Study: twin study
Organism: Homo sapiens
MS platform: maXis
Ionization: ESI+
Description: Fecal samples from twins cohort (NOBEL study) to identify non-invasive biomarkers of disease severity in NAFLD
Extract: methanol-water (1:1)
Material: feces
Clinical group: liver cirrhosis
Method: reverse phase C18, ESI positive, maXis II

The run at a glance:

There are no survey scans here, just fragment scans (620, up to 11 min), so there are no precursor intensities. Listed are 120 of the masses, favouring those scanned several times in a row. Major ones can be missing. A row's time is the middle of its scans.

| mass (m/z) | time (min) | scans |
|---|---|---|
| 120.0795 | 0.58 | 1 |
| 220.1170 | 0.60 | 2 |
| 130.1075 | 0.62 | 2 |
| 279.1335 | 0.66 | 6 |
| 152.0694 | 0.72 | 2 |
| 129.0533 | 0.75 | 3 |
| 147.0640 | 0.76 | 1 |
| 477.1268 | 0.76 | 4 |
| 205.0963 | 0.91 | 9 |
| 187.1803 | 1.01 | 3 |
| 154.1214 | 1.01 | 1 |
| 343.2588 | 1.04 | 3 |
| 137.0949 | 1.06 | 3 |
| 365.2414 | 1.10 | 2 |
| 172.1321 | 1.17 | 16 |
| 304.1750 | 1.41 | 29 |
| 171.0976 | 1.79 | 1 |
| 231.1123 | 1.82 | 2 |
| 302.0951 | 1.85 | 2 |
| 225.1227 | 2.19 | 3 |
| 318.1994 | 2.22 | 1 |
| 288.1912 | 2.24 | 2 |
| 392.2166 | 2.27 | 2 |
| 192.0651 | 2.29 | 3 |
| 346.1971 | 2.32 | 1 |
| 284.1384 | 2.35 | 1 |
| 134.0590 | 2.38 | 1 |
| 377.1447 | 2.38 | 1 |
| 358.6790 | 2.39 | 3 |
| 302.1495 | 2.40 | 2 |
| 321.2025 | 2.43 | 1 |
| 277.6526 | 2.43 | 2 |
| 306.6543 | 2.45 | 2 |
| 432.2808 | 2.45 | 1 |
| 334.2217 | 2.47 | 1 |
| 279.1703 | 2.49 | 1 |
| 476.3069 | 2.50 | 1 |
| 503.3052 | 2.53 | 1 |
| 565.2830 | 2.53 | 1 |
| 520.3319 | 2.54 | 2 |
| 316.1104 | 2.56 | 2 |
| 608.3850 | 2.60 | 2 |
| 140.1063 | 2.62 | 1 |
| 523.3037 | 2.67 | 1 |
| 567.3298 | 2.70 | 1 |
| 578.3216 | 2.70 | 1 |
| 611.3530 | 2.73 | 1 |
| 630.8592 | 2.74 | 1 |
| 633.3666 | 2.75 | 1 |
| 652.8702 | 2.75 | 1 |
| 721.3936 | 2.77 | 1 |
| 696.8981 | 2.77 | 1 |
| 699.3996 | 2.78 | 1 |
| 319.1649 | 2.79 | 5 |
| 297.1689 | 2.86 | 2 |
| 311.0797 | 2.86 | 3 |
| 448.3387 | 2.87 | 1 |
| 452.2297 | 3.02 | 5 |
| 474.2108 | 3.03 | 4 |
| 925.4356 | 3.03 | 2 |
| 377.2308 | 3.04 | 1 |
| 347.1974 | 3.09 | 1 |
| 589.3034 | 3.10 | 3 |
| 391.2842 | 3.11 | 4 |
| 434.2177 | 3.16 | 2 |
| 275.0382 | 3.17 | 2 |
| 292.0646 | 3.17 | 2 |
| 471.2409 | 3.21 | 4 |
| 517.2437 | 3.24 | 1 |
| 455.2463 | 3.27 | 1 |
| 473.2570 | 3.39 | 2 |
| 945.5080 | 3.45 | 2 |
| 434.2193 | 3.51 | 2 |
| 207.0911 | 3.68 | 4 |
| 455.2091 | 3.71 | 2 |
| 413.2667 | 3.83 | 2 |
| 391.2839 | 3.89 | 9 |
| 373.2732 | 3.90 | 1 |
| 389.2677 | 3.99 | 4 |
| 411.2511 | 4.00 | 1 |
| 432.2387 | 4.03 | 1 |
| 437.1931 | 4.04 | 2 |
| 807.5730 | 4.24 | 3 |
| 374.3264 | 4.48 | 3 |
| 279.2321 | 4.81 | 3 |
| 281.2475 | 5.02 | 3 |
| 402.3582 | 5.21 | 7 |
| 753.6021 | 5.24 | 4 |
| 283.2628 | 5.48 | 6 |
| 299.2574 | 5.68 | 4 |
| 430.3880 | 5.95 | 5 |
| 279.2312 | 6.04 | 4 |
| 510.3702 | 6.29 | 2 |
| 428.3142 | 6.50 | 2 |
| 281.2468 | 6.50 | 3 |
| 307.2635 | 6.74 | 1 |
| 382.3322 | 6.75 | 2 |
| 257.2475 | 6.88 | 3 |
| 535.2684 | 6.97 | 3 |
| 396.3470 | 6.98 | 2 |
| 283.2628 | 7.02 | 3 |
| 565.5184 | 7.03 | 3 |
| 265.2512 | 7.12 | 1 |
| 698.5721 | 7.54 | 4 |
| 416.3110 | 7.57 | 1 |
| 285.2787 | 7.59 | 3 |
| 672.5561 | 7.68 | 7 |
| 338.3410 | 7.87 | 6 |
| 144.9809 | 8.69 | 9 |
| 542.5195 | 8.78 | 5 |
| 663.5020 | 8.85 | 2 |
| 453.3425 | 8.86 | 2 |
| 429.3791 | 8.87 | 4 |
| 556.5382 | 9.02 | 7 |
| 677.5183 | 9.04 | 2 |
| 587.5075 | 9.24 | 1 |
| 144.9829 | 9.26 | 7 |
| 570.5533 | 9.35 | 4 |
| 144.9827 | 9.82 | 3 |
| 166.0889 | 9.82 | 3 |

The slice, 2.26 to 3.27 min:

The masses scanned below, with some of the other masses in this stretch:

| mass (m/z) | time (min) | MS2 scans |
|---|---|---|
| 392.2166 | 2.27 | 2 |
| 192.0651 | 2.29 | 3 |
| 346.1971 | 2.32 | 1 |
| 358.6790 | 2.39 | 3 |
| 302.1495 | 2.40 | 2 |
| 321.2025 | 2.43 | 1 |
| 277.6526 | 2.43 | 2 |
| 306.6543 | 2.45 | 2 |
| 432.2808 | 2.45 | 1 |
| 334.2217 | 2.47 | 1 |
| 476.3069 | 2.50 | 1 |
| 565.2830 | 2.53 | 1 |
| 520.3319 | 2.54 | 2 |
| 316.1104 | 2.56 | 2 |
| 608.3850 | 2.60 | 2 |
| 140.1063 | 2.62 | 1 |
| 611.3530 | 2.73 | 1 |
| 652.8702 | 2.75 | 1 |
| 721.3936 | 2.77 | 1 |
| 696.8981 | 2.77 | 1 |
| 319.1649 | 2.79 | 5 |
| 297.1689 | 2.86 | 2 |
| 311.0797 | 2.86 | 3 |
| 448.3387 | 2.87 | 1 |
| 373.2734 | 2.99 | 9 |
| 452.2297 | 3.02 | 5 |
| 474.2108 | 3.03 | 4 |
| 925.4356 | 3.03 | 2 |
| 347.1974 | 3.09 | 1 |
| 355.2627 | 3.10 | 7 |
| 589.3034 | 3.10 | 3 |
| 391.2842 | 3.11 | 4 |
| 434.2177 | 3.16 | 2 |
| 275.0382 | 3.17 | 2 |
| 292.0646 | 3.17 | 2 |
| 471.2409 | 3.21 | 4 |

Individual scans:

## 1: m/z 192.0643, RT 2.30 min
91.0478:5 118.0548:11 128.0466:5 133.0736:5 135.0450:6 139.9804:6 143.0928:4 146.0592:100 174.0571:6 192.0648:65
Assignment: Ion C10H10NO3+, likely [M+H]+ of C10H9NO3; structure open. (p = 0.97). Likely class: Indoles and derivatives.
Annotated peaks: 192.0648 C10H10NO3+ precursor; 146.0592 C9H8NO+
Chance of each structure for C10H9NO3 [M+H]+: (2-oxo-2,3-dihydro-1H-indol-3-yl)acetic acid, O=C(O)CC1C(O)=Nc2ccccc21: 0.09; 2-(3-hydroxy-2H-isoindol-1-yl)acetic acid, O=C(O)Cc1[nH]c(O)c2ccccc12: 0.03; none of these: 0.88

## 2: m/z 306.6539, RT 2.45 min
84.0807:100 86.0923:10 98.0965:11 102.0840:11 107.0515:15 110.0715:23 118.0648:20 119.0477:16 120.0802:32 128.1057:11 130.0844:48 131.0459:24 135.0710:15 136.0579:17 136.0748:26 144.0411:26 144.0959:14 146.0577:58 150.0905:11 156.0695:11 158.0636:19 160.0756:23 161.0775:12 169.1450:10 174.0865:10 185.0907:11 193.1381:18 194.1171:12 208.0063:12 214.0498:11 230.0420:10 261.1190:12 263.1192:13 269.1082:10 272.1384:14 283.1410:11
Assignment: Small ions: 98.0965 C6H12N+, 84.0807 C5H10N+.

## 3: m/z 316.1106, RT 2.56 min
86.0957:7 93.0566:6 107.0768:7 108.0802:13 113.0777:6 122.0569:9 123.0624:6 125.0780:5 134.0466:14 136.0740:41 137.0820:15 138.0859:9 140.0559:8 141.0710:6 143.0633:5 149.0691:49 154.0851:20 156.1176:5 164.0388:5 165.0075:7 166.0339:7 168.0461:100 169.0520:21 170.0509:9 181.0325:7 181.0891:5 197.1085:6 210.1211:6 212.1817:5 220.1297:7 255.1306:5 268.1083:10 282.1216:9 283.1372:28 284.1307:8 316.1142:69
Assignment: [M+H]+ of C16H17N3O2S. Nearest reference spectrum Omeprazole 4-desmethylthioether, COc1ccc2[nH]c(SCc3ncc(C)c(O)c3C)nc2c1; the fit is partial, so an isomer is as likely.
Annotated peaks: 282.1216 C16H16N3O2+; 168.0461 C8H10NOS+; 149.0691 C8H9N2O+; 136.0740 C8H10NO+; 108.0802 C7H10N+

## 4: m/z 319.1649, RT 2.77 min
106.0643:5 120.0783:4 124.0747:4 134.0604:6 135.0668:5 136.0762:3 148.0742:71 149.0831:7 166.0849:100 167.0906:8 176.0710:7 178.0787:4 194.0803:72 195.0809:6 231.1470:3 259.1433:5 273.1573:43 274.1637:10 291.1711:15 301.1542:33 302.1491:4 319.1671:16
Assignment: Ion C17H23N2O4+, likely [M+H]+ of C17H22N2O4; structure open. (p = 0.95).
Annotated peaks: 301.1542 C17H21N2O3+; 291.1711 C16H23N2O3+; 273.1573 C16H21N2O2+; 259.1433 C15H19N2O2+; 194.0803 C10H12NO3+; 176.0710 C10H10NO2+; 166.0849 C9H12NO2+; 148.0742 C9H10NO+; 134.0604 C8H8NO+; 106.0643 C7H8N+

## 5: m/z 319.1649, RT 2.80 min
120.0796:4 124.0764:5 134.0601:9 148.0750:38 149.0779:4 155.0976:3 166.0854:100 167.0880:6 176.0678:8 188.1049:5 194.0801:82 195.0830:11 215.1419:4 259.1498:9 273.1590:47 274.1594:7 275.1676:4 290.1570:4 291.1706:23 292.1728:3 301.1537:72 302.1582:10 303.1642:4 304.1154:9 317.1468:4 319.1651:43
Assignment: Ion C17H23N2O4+, likely [M+H]+ of C17H22N2O4; structure open. (p = 0.93).
Annotated peaks: 319.1651 C17H23N2O4+ precursor; 301.1537 C17H21N2O3+; 291.1706 C16H23N2O3+; 273.1590 C16H21N2O2+; 215.1419 C15H19O+; 194.0801 C10H12NO3+; 188.1049 C12H14NO+; 176.0678 C10H10NO2+; 166.0854 C9H12NO2+; 148.0750 C9H10NO+; 134.0601 C8H8NO+; 124.0764 C7H10NO+

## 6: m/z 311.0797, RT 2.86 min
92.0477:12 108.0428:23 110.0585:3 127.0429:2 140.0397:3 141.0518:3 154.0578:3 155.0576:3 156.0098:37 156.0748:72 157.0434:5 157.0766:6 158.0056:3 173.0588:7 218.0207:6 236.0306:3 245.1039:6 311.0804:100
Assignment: C12H14N4O4S, [M+H]+: Sulfadimethoxine or an isomer (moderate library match). COc1cc(NS(=O)(=O)c2ccc(N)cc2)nc(OC)n1 The isomer Sulfadoxine (COc1ncnc(NS(=O)(=O)c2ccc(N)cc2)c1OC) fits about as well. (Benzene and substituted derivatives).
Annotated peaks: 311.0804 C12H15N4O4S+ precursor; 245.1039 C12H13N4O2+; 218.0207 C6H8N3O4S+; 156.0748 C6H10N3O2+; 156.0098 C6H6NO2S+; 110.0585 C6H8NO+; 108.0428 C6H6NO+; 92.0477 C6H6N+

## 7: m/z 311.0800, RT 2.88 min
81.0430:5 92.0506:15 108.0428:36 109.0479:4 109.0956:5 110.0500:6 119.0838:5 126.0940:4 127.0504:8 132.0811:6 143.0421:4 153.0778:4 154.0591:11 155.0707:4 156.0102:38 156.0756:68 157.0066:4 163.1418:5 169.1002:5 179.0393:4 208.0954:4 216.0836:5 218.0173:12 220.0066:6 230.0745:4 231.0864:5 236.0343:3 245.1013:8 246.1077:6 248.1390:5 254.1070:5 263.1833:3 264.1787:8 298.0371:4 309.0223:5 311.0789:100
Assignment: Level 3: C12H14N4O4S | [M+H]+ | Sulfadimethoxine or isomer | COc1cc(NS(=O)(=O)c2ccc(N)cc2)nc(OC)n1 The spectrum does not separate it from Sulfadoxine (COc1ncnc(NS(=O)(=O)c2ccc(N)cc2)c1OC). Compound class: Benzenoids > Benzene and substituted derivatives.
Annotated peaks: 311.0789 C12H15N4O4S+ precursor; 245.1013 C12H13N4O2+; 156.0756 C6H10N3O2+; 156.0102 C6H6NO2S+; 155.0707 C8H11O3+; 154.0591 C6H8N3O2+; 127.0504 C5H7N2O2+; 108.0428 C6H6NO+; 92.0506 C3H10NS+

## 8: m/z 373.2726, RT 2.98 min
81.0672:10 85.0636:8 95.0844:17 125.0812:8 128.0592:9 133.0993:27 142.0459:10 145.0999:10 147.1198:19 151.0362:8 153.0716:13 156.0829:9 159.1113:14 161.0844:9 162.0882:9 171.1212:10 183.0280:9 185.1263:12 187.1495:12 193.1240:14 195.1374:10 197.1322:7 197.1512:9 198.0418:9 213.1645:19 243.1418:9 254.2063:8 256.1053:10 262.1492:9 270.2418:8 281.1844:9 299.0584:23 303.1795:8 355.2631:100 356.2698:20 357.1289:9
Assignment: Ion formula C24H37O3+; adduct and structure open. (p = 0.96).
Annotated peaks: 355.2631 C24H35O2+; 213.1645 C16H21+; 197.1512 C12H21O2+; 197.1322 C15H17+; 195.1374 C12H19O2+; 145.0999 C11H13+; 133.0993 C10H13+; 95.0844 C7H11+; 85.0636 C5H9O+

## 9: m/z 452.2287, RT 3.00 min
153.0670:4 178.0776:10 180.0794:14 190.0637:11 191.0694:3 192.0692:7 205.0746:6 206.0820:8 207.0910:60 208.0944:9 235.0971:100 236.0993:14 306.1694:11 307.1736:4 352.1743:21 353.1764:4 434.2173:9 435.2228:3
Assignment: C24H29N5O4, [M+H]+: Valeryl-4-hydroxyvalsartan or an isomer (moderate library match). CC(O)CCC(=O)N(Cc1ccc(-c2ccccc2-c2nn[nH]n2)cc1)C(C(=O)O)C(C)C. (Organic acids and derivatives / Carboxylic acids and derivatives).
Annotated peaks: 434.2173 C24H28N5O3+; 352.1743 C19H22N5O2+; 306.1694 C18H20N5+; 207.0910 C14H11N2+; 190.0637 C14H8N+; 180.0794 C13H10N+

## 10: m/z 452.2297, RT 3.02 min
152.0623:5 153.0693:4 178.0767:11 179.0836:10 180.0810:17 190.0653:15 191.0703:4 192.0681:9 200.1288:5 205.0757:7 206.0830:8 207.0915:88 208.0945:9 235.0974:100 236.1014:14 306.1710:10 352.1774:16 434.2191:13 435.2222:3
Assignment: Tentative: Valeryl-4-hydroxyvalsartan (C24H29N5O4, [M+H]+), CC(O)CCC(=O)N(Cc1ccc(-c2ccccc2-c2nn[nH]n2)cc1)C(C(=O)O)C(C)C, or a close isomer.
Annotated peaks: 434.2191 C24H28N5O3+; 352.1774 C19H22N5O2+; 306.1710 C18H20N5+; 207.0915 C14H11N2+; 190.0653 C14H8N+; 180.0810 C13H10N+; 179.0836 C14H11+

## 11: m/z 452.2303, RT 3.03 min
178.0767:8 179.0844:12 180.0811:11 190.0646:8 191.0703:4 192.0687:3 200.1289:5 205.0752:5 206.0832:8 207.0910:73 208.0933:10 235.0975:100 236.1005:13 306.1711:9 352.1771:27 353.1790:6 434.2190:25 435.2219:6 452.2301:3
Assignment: [M+H]+ of C24H29N5O4. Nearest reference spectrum Valeryl-4-hydroxyvalsartan, CC(O)CCC(=O)N(Cc1ccc(-c2ccccc2-c2nn[nH]n2)cc1)C(C(=O)O)C(C)C; the fit is partial, so an isomer is as likely. Compound class: Organic acids and derivatives > Carboxylic acids and derivatives.
Annotated peaks: 452.2301 C24H30N5O4+ precursor; 434.2190 C24H28N5O3+; 352.1771 C19H22N5O2+; 306.1711 C18H20N5+; 235.0975 C14H11N4+; 207.0910 C14H11N2+; 190.0646 C14H8N+; 180.0811 C13H10N+; 179.0844 C14H11+

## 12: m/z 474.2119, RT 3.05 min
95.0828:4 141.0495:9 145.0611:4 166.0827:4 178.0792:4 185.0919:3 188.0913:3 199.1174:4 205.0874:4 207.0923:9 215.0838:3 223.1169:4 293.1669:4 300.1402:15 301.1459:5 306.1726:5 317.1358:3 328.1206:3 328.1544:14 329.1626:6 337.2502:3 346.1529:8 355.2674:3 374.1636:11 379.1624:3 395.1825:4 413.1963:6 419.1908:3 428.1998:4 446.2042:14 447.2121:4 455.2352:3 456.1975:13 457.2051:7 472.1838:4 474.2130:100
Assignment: Comes out with scan 9, and together they fit one molecule, C24H29N5O4, as [M+H]+ there and [M+Na]+ here. [M+Na]+ of C24H29N5O4, probably Valeryl-4-hydroxyvalsartan, CC(O)CCC(=O)N(Cc1ccc(-c2ccccc2-c2nn[nH]n2)cc1)C(C(=O)O)C(C)C. (p = 0.81).
Annotated peaks: 474.2130 C24H29N5NaO4+ precursor; 456.1975 C24H27N5NaO3+; 428.1998 C23H27N5NaO2+; 419.1908 C23H28N2NaO4+; 413.1963 C23H26N4NaO2+; 395.1825 C23H24N4NaO+; 306.1726 C18H20N5+; 300.1402 C13H19N5NaO2+; 207.0923 C14H11N2+; 178.0792 C5H12N3O4+
Chance of each structure for C24H29N5O4 [M+Na]+: Valeryl-4-hydroxyvalsartan, CC(O)CCC(=O)N(Cc1ccc(-c2ccccc2-c2nn[nH]n2)cc1)C(C(=O)O)C(C)C: 0.81; none of these: 0.19

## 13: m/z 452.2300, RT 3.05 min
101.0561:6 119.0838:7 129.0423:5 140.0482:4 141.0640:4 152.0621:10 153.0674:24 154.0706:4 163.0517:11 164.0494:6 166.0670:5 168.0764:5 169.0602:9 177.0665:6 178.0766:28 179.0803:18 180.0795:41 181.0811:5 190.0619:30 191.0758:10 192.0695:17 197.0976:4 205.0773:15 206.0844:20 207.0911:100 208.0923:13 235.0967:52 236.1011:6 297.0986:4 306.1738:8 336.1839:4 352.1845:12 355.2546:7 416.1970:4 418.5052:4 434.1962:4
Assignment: Comes out with scan 12, and the two masses fit one molecule, C24H29N5O4, as [M+Na]+ there and [M+H]+ here. [M+H]+ of C24H29N5O4. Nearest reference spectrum Valeryl-4-hydroxyvalsartan, CC(O)CCC(=O)N(Cc1ccc(-c2ccccc2-c2nn[nH]n2)cc1)C(C(=O)O)C(C)C; the fit is partial, so an isomer is as likely. (Organic acids and derivatives > Carboxylic acids and derivatives).
Annotated peaks: 207.0911 C14H11N2+; 191.0758 C5H11N4O4+; 180.0795 C13H10N+; 179.0803 C9H11N2O2+; 163.0517 C13H7+; 153.0674 C12H9+; 140.0482 C10H6N+

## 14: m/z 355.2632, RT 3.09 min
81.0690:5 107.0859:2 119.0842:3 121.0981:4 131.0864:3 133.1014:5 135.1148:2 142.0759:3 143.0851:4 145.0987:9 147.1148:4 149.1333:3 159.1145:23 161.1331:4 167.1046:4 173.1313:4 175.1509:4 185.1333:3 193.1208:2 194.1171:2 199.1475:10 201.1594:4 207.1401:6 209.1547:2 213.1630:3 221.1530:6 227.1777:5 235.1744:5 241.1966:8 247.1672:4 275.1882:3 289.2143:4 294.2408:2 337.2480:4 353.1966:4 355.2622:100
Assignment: Ion formula C24H35O2+; adduct and structure open. (p = 0.98). Likely class: Steroids and steroid derivatives.
Annotated peaks: 355.2622 C24H35O2+ precursor; 337.2480 C24H33O+; 289.2143 C19H29O2+; 247.1672 C16H23O2+; 227.1777 C17H23+; 221.1530 C14H21O2+; 213.1630 C16H21+; 199.1475 C15H19+; 193.1208 C12H17O2+; 185.1333 C14H17+; 173.1313 C13H17+; 167.1046 C10H15O2+; 161.1331 C12H17+; 159.1145 C12H15+; 147.1148 C11H15+; 145.0987 C11H13+; 143.0851 C11H11+; 135.1148 C10H15+; 133.1014 C10H13+; 131.0864 C10H11+; 119.0842 C9H11+; 107.0859 C8H11+; 81.0690 C6H9+
Chance of each structure for C24H38O4 [M+H-2H2O]+: 3beta,6beta-Dihydroxychol-4-en-24-oic Acid, CC(CCC(=O)O)C1CCC2C3CC(O)C4=CC(O)CCC4(C)C3CCC12C: 0.07; 3beta,7beta-Dihydroxychol-5-en-24-oic Acid, CC(CCC(=O)O)C1CCC2C3C(O)C=C4CC(O)CCC4(C)C3CCC12C: 0.06; none of these: 0.87

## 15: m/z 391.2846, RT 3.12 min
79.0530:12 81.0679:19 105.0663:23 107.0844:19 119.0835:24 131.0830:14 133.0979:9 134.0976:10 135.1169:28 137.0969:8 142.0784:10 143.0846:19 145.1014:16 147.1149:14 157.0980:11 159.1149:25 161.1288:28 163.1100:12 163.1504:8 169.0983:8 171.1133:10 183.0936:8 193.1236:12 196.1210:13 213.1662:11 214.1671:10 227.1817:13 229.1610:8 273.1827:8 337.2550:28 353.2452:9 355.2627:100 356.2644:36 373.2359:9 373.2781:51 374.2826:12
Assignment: Ion formula C24H39O4+; adduct and structure open. (p = 0.99). Likely class: Steroids and steroid derivatives.
Annotated peaks: 355.2627 C24H35O2+; 273.1827 C18H25O2+; 169.0983 C13H13+; 163.1100 C11H15O+; 159.1149 C12H15+; 147.1149 C11H15+; 145.1014 C11H13+; 143.0846 C11H11+; 135.1169 C10H15+; 131.0830 C10H11+; 119.0835 C9H11+; 107.0844 C8H11+; 81.0679 C6H9+; 79.0530 C6H7+

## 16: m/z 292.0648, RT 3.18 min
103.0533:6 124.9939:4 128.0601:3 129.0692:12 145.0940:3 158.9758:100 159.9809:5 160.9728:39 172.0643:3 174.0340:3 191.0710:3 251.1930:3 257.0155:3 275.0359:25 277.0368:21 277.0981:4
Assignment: Ion formula C16H16Cl2N+; adduct and structure open. (p = 0.99).
Annotated peaks: 275.0359 C16H13Cl2+; 158.9758 C7H5Cl2+; 129.0692 C10H9+; 103.0533 C8H7+

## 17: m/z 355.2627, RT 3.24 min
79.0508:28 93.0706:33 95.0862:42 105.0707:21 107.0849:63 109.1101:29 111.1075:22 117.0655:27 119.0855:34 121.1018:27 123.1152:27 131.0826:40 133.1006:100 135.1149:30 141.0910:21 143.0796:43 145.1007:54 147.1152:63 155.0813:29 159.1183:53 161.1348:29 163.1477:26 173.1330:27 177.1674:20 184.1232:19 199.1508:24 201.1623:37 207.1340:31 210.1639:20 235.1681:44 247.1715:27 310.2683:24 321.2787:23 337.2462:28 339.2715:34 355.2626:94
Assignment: Ion formula C24H35O2+; adduct and structure open. (p = 0.96).
Annotated peaks: 355.2626 C24H35O2+ precursor; 235.1681 C15H23O2+; 201.1623 C15H21+; 173.1330 C13H17+; 163.1477 C12H19+; 147.1152 C11H15+; 145.1007 C11H13+; 141.0910 C8H13O2+; 135.1149 C10H15+; 133.1006 C10H13+; 123.1152 C9H15+; 121.1018 C9H13+; 119.0855 C9H11+; 107.0849 C8H11+; 105.0707 C8H9+; 95.0862 C7H11+; 93.0706 C7H9+

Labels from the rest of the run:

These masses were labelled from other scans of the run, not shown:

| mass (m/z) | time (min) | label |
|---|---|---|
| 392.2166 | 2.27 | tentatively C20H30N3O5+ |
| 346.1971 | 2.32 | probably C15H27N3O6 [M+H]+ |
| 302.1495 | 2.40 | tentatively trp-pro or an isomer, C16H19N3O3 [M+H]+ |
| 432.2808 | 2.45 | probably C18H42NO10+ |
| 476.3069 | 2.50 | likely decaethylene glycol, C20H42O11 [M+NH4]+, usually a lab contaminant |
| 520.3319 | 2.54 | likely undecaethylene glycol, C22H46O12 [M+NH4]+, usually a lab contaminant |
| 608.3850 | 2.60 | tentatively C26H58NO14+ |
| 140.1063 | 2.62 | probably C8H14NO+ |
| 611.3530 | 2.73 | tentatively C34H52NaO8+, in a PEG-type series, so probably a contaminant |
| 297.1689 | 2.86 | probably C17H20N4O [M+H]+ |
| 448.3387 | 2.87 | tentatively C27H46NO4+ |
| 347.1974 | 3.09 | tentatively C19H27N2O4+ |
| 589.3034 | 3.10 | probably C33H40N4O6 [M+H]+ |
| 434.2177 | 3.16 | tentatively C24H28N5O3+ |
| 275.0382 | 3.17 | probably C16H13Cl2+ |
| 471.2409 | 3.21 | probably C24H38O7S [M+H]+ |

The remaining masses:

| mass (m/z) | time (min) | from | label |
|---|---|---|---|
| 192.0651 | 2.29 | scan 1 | probably C10H9NO3 [M+H]+ |
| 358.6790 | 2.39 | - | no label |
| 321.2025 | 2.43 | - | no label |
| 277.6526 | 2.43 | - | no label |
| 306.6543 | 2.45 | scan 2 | no label |
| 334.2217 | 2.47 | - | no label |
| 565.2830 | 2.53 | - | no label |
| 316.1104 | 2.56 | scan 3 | tentatively Omeprazole 4-desmethylthioether or an isomer, C16H17N3O2S [M+H]+ |
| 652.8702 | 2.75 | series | likely a PEG-type polymer or detergent, in a series 44.026 Da apart in neutral mass |
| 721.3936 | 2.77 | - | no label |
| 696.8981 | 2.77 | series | likely a PEG-type polymer or detergent, in a series 44.026 Da apart in neutral mass |
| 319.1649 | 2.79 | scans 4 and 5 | probably C17H22N2O4 [M+H]+ |
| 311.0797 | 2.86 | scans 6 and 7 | tentatively Sulfadimethoxine or an isomer, C12H14N4O4S [M+H]+, often an added standard |
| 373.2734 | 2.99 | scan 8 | C24H37O3+ |
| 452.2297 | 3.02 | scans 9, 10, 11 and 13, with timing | probably [M+H]+ of the molecule that gives 474.2108 (likely Valeryl-4-hydroxyvalsartan) |
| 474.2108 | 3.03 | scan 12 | likely Valeryl-4-hydroxyvalsartan, C24H29N5O4 [M+Na]+ |
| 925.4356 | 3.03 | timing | probably [2M+Na]+ of the molecule that gives 474.2108 (likely Valeryl-4-hydroxyvalsartan) |
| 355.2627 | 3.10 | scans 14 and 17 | C24H35O2+ |
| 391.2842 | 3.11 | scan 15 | C24H39O4+ |
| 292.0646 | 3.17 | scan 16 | C16H16Cl2N+ |

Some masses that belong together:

- At 3.03 min, 3 masses probably come from one molecule, likely Valeryl-4-hydroxyvalsartan (C24H29N5O4): 474.2108 [M+Na]+, 452.2297 [M+H]+ and 925.4356 [2M+Na]+.